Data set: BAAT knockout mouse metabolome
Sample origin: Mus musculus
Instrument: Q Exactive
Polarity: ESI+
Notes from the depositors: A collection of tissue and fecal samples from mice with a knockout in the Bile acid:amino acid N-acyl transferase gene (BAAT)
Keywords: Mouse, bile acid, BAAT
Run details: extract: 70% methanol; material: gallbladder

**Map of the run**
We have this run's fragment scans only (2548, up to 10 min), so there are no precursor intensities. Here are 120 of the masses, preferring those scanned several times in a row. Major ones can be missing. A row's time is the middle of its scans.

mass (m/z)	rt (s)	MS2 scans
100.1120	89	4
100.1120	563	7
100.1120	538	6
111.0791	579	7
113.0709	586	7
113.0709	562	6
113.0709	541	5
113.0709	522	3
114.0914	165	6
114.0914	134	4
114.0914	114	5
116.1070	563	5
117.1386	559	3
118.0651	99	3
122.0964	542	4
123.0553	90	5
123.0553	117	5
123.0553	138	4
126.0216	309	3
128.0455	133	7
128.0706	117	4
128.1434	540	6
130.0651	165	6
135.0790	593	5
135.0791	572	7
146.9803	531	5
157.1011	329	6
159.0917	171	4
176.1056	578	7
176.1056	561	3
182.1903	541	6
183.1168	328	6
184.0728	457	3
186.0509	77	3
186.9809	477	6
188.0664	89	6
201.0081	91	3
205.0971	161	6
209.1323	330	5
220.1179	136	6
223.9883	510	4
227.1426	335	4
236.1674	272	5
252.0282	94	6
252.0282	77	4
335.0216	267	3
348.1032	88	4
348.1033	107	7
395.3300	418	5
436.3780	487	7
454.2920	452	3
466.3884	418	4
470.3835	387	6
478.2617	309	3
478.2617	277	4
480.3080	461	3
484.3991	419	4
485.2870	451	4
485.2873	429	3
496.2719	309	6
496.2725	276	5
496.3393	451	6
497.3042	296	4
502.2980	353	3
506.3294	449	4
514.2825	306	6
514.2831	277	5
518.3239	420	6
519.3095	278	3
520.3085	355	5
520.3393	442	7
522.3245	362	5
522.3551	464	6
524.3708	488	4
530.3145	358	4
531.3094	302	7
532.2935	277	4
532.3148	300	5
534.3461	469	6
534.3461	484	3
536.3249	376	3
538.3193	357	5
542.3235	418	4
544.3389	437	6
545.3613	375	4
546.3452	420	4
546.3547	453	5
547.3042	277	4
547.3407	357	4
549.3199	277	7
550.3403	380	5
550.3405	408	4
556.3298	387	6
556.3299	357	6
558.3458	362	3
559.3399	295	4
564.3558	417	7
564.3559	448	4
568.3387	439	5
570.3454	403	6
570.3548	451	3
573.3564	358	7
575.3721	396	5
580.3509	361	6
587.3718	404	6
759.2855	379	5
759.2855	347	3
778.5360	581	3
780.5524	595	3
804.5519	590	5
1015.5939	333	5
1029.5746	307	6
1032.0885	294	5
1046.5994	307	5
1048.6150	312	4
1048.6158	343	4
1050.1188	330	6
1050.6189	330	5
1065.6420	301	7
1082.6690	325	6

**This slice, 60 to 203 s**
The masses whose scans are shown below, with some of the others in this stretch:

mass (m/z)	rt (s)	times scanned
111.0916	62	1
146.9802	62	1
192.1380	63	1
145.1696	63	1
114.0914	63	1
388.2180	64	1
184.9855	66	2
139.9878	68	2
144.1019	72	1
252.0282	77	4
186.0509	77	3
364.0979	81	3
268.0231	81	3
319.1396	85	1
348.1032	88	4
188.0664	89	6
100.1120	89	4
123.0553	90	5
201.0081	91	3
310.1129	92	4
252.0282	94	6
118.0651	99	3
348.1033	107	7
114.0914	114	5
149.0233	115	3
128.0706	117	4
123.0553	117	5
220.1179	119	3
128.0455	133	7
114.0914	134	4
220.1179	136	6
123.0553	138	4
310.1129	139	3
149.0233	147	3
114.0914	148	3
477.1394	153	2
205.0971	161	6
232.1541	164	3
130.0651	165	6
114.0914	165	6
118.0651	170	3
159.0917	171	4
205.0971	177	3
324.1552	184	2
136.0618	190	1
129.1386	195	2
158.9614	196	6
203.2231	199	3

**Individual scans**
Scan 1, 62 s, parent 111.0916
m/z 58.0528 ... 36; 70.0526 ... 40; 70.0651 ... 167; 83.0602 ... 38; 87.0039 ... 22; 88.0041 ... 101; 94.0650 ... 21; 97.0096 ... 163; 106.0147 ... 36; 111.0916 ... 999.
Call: Ion formula C6H11N2+; adduct and structure open.

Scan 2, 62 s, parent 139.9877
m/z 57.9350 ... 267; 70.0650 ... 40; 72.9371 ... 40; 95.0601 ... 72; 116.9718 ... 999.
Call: Likely inorganic or metal-containing ion. Confidence 0.80.

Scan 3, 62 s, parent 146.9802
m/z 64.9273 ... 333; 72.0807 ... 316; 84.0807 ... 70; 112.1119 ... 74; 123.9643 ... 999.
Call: Likely inorganic or metal-containing ion. A better scan would help confirm this. Confidence 0.78.

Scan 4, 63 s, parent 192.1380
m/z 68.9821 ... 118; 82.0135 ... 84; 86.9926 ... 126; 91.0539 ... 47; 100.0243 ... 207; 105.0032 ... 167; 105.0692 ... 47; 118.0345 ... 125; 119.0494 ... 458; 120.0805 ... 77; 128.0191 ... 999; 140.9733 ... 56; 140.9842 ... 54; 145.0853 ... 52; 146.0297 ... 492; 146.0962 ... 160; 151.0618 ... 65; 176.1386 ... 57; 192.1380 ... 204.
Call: Ion formula C12H18NO+; adduct and structure open. Much of the strong signal is not assigned to this ion.

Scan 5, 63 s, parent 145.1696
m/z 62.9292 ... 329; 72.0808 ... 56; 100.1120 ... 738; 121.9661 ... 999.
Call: Likely formula C8H20N2 ([M+H]+, ion C8H21N2+). Much of the strong signal is not assigned to this ion.

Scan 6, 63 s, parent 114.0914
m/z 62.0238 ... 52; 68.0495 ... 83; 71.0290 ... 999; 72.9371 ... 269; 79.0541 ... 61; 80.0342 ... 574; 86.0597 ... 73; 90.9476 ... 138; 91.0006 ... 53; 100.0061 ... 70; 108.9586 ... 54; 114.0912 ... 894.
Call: Tentative composition C6H12NO+. Much of the strong signal is not assigned to this ion.

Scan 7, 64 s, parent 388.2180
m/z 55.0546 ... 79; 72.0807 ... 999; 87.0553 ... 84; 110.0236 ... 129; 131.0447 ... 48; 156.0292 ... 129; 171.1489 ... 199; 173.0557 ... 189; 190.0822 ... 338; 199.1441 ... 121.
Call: Likely formula C16H29N5O6 ([M+H]+, ion C16H30N5O6+). Confidence 0.80.
Candidates for C16H29N5O6 [M+H]+, with the chance of each: 0.06 CC(C)C(N)C(=O)NC(C(=O)NC(CC(N)=O)C(=O)NCC(=O)O)C(C)C (in silico); 0.04 CC(C)C(N)C(=O)NC(C(=O)NCC(=O)NC(CC(N)=O)C(=O)O)C(C)C (in silico); 0.90 something else
Peak formulas, by exact mass: m/z 55.0546 C4H7+; m/z 72.0807 C4H10N+; m/z 87.0553 C3H7N2O+; m/z 110.0236 C5H4NO2+; m/z 131.0447 C4H7N2O3+; m/z 156.0292 C6H6NO4+; m/z 171.1489 C9H19N2O+; m/z 173.0557 C6H9N2O4+; m/z 190.0822 C6H12N3O4+; m/z 199.1441 C10H19N2O2+

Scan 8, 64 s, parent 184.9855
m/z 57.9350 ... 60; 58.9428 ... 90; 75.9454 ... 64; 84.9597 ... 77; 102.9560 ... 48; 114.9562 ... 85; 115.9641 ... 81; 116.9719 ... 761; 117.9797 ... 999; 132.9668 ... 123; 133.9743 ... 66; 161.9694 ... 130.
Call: Likely inorganic or metal-containing ion. Confidence 0.80.

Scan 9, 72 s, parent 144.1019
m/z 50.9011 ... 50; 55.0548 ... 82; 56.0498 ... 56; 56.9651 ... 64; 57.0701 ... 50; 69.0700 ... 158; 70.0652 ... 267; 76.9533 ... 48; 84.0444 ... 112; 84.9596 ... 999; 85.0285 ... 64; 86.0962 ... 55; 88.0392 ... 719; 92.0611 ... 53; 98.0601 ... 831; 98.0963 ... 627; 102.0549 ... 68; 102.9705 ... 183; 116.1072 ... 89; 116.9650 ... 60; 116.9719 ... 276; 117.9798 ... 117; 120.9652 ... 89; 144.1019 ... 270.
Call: Ion formula C7H14NO2+; adduct and structure open. Confidence 0.99.
Peak formulas, by exact mass: m/z 55.0548 C4H7+; m/z 56.0498 C3H6N+; m/z 57.0701 C4H9+; m/z 69.0700 C5H9+; m/z 70.0652 C4H8N+; m/z 84.0444 C4H6NO+; m/z 85.0285 C4H5O2+; m/z 86.0962 C5H12N+; m/z 88.0392 C3H6NO2+; m/z 98.0601 C5H8NO+; m/z 98.0963 C6H12N+; m/z 102.0549 C4H8NO2+; m/z 116.1072 C6H14NO+; m/z 144.1019 C7H14NO2+ precursor

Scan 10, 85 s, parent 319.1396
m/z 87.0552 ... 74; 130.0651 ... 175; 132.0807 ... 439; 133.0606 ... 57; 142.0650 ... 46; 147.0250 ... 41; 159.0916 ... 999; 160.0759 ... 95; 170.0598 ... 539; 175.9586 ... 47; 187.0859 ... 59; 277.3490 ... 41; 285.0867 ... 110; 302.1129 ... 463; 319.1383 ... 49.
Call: [M+H]+ of C15H18N4O4; probably Trp-Asn, NC(=O)CC(NC(=O)C(N)Cc1c[nH]c2ccccc12)C(=O)O or a near isomer. Confidence 0.78. Likely class: Carboxylic acids and derivatives.
Peak formulas, by exact mass: m/z 87.0552 C3H7N2O+; m/z 130.0651 C9H8N+; m/z 132.0807 C9H10N+; m/z 133.0606 C4H9N2O3+; m/z 142.0650 C10H8N+; m/z 159.0916 C10H11N2+; m/z 160.0759 C10H10NO+; m/z 170.0598 C11H8NO+; m/z 187.0859 C11H11N2O+; m/z 302.1129 C15H16N3O4+; m/z 319.1383 C15H19N4O4+ precursor

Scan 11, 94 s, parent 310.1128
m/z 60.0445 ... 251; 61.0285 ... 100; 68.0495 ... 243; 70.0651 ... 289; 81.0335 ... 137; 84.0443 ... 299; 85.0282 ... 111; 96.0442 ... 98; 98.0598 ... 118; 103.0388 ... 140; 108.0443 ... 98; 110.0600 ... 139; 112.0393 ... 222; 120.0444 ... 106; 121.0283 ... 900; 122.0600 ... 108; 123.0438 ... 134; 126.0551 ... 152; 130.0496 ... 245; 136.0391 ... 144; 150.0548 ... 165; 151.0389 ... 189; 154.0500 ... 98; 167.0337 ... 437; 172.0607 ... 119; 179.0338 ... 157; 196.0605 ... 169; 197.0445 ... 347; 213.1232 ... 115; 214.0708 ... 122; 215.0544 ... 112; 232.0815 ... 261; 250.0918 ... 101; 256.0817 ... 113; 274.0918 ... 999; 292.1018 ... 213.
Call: N-acetylneuraminate, C11H19NO9, [M+H]+, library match (level 2). SMILES CC(O)=NC1C(O)CC(O)(C(=O)O)OC1C(O)C(O)CO The isomer Aceneuramic acid (CC(=O)NC(C(O)CC(=O)C(=O)O)C(O)C(O)C(O)CO) fits about as well. (Organic oxygen compounds > Organooxygen compounds).
Peak formulas, by exact mass: m/z 60.0445 C2H6NO+; m/z 68.0495 C4H6N+; m/z 81.0335 C5H5O+; m/z 84.0443 C4H6NO+; m/z 85.0282 C4H5O2+; m/z 96.0442 C5H6NO+; m/z 103.0388 C4H7O3+; m/z 108.0443 C6H6NO+; m/z 110.0600 C6H8NO+; m/z 112.0393 C5H6NO2+; m/z 120.0444 C7H6NO+; m/z 121.0283 C7H5O2+; m/z 122.0600 C7H8NO+; m/z 123.0438 C7H7O2+; m/z 126.0551 C6H8NO2+; m/z 130.0496 C5H8NO3+; m/z 136.0391 C7H6NO2+; m/z 150.0548 C8H8NO2+; m/z 151.0389 C8H7O3+; m/z 154.0500 C7H8NO3+; m/z 167.0337 C8H7O4+; m/z 172.0607 C7H10NO4+; m/z 179.0338 C9H7O4+; m/z 196.0605 C9H10NO4+; m/z 197.0445 C9H9O5+; m/z 214.0708 C9H12NO5+; m/z 215.0544 C9H11O6+; m/z 232.0815 C9H14NO6+; m/z 250.0918 C9H16NO7+; m/z 256.0817 C11H14NO6+; m/z 274.0918 C11H16NO7+; m/z 292.1018 C11H18NO8+

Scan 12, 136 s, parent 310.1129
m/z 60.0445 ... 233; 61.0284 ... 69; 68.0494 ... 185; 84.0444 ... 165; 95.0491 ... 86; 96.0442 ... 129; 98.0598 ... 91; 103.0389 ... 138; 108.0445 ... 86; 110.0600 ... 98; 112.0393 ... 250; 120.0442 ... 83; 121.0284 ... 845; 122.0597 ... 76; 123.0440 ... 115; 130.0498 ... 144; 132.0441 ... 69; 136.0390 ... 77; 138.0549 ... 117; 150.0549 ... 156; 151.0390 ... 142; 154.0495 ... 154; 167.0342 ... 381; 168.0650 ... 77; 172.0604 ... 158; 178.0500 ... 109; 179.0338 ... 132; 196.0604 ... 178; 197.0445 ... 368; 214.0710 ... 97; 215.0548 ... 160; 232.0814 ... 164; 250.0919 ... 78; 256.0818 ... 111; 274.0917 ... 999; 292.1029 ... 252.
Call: [M+H]+ of N-acetylneuraminate (C11H19NO9); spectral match. OC(C(O)CO)C1OC(O)(C(=O)O)CC(O)C1N=C(C)O Could also be Aceneuramic acid (CC(=O)NC(C(O)CC(=O)C(=O)O)C(O)C(O)C(O)CO). (Organic oxygen compounds > Organooxygen compounds).
Peak formulas, by exact mass: m/z 60.0445 C2H6NO+; m/z 68.0494 C4H6N+; m/z 84.0444 C4H6NO+; m/z 95.0491 C6H7O+; m/z 96.0442 C5H6NO+; m/z 103.0389 C4H7O3+; m/z 108.0445 C6H6NO+; m/z 110.0600 C6H8NO+; m/z 112.0393 C5H6NO2+; m/z 120.0442 C7H6NO+; m/z 121.0284 C7H5O2+; m/z 122.0597 C7H8NO+; m/z 123.0440 C7H7O2+; m/z 130.0498 C5H8NO3+; m/z 136.0390 C7H6NO2+; m/z 138.0549 C7H8NO2+; m/z 150.0549 C8H8NO2+; m/z 151.0390 C8H7O3+; m/z 154.0495 C7H8NO3+; m/z 167.0342 C8H7O4+; m/z 168.0650 C8H10NO3+; m/z 172.0604 C7H10NO4+; m/z 178.0500 C9H8NO3+; m/z 179.0338 C9H7O4+; m/z 196.0604 C9H10NO4+; m/z 197.0445 C9H9O5+; m/z 214.0710 C9H12NO5+; m/z 215.0548 C9H11O6+; m/z 232.0814 C9H14NO6+; m/z 250.0919 C9H16NO7+; m/z 256.0818 C11H14NO6+; m/z 274.0917 C11H16NO7+; m/z 292.1029 C11H18NO8+

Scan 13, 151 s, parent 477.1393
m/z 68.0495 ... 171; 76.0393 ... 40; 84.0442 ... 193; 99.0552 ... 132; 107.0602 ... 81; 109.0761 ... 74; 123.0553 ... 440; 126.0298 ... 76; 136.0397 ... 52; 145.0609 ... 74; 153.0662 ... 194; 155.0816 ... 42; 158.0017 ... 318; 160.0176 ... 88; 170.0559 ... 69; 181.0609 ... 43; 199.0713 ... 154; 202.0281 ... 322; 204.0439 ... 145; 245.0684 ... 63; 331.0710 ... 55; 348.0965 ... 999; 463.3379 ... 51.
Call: Tentative formulas, best first: C16H25N6O9S+, score 0.32. Mass differences fit C5H7NO3 to 348.0965. Small ions: 170.0559 C6H8N3O3+, 153.0662 C7H9N2O2+, 145.0609 C5H9N2O3+, 123.0553 C6H7N2O+, 109.0761 C6H9N2+, 107.0602 C6H7N2+, 99.0552 C4H7N2O+, 84.0442 C4H6NO+, 68.0495 C4H6N+.

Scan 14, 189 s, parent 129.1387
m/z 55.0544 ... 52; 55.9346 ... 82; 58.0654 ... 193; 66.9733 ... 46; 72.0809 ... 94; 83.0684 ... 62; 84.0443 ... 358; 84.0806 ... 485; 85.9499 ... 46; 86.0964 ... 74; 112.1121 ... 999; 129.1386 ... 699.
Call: Likely formula C7H16N2 ([M+H]+, ion C7H17N2+). Confidence 0.88.
Candidates for C7H16N2 [M+H]+, with the chance of each: 0.28 3-pyrrolidin-1-ylpropan-1-amine, NCCCN1CCCC1; 0.04 3-(butylideneamino)propan-1-amine, CCCC=NCCCN; 0.68 something else
Peak formulas, by exact mass: m/z 55.0544 C4H7+; m/z 58.0654 C3H8N+; m/z 72.0809 C4H10N+; m/z 84.0806 C5H10N+; m/z 86.0964 C5H12N+; m/z 112.1121 C7H14N+; m/z 129.1386 C7H17N2+ precursor

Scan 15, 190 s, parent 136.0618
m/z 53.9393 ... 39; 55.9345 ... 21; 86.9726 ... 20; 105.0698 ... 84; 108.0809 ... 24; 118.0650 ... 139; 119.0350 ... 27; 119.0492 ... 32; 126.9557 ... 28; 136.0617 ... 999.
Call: Ion formula C5H6N5+; adduct and structure open.

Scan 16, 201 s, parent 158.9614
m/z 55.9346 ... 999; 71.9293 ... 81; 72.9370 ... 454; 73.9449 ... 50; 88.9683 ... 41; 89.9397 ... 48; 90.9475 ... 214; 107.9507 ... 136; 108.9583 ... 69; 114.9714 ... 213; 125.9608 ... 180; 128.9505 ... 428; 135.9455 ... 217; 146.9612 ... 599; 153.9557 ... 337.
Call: Likely salt cluster ion. Confidence 0.80.

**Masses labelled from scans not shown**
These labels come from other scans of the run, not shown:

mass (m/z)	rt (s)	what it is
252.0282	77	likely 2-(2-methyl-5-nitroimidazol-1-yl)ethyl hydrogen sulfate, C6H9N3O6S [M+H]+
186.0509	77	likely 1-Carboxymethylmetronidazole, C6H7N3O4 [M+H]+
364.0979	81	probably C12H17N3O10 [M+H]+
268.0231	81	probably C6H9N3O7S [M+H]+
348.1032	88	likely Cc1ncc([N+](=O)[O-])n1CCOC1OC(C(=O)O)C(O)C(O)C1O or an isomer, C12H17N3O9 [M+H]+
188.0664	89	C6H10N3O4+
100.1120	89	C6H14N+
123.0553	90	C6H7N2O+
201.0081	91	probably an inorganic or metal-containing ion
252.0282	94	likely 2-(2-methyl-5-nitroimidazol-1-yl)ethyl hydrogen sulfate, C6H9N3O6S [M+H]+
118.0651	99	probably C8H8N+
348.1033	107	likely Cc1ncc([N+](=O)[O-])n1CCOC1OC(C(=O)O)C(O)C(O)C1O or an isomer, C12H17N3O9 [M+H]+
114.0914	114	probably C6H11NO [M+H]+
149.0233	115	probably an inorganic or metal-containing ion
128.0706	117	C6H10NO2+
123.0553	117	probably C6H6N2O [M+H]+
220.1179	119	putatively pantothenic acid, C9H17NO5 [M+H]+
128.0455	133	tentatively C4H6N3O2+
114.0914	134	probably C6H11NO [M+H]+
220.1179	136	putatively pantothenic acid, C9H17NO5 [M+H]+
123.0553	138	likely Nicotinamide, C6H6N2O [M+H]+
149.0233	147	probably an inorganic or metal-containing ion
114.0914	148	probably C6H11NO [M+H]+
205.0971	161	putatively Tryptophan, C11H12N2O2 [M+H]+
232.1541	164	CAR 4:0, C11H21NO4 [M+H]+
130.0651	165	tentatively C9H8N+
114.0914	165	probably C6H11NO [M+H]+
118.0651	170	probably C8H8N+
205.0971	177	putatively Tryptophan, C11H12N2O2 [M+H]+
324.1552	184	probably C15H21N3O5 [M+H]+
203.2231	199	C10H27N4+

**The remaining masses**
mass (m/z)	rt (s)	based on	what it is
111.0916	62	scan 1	probably C6H11N2+
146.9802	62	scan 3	probably an inorganic or metal-containing ion
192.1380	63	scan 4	probably C12H18NO+ (the spectrum may be mixed)
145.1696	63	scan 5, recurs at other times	probably C8H20N2 [M+H]+ (the spectrum may be mixed) (perhaps background, or a peak's tail)
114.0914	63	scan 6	tentatively C6H12NO+ (the spectrum may be mixed)
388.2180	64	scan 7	probably C16H29N5O6 [M+H]+
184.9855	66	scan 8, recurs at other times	probably an inorganic or metal-containing ion (perhaps background, or a peak's tail)
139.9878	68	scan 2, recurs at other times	probably an inorganic or metal-containing ion (perhaps background, or a peak's tail)
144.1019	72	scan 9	C7H14NO2+
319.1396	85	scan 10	likely Trp-Asn or an isomer, C15H18N4O4 [M+H]+
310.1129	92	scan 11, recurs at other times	putatively N-acetylneuraminate or an isomer, C11H19NO9 [M+H]+ (perhaps background, or a peak's tail)
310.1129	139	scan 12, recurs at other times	putatively N-acetylneuraminate or an isomer, C11H19NO9 [M+H]+ (perhaps background, or a peak's tail)
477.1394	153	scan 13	unassigned
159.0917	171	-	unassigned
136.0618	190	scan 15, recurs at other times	probably C5H6N5+ (perhaps background, or a peak's tail)
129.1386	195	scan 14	probably C7H16N2 [M+H]+
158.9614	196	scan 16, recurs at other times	probably a salt cluster ion (perhaps background, or a peak's tail)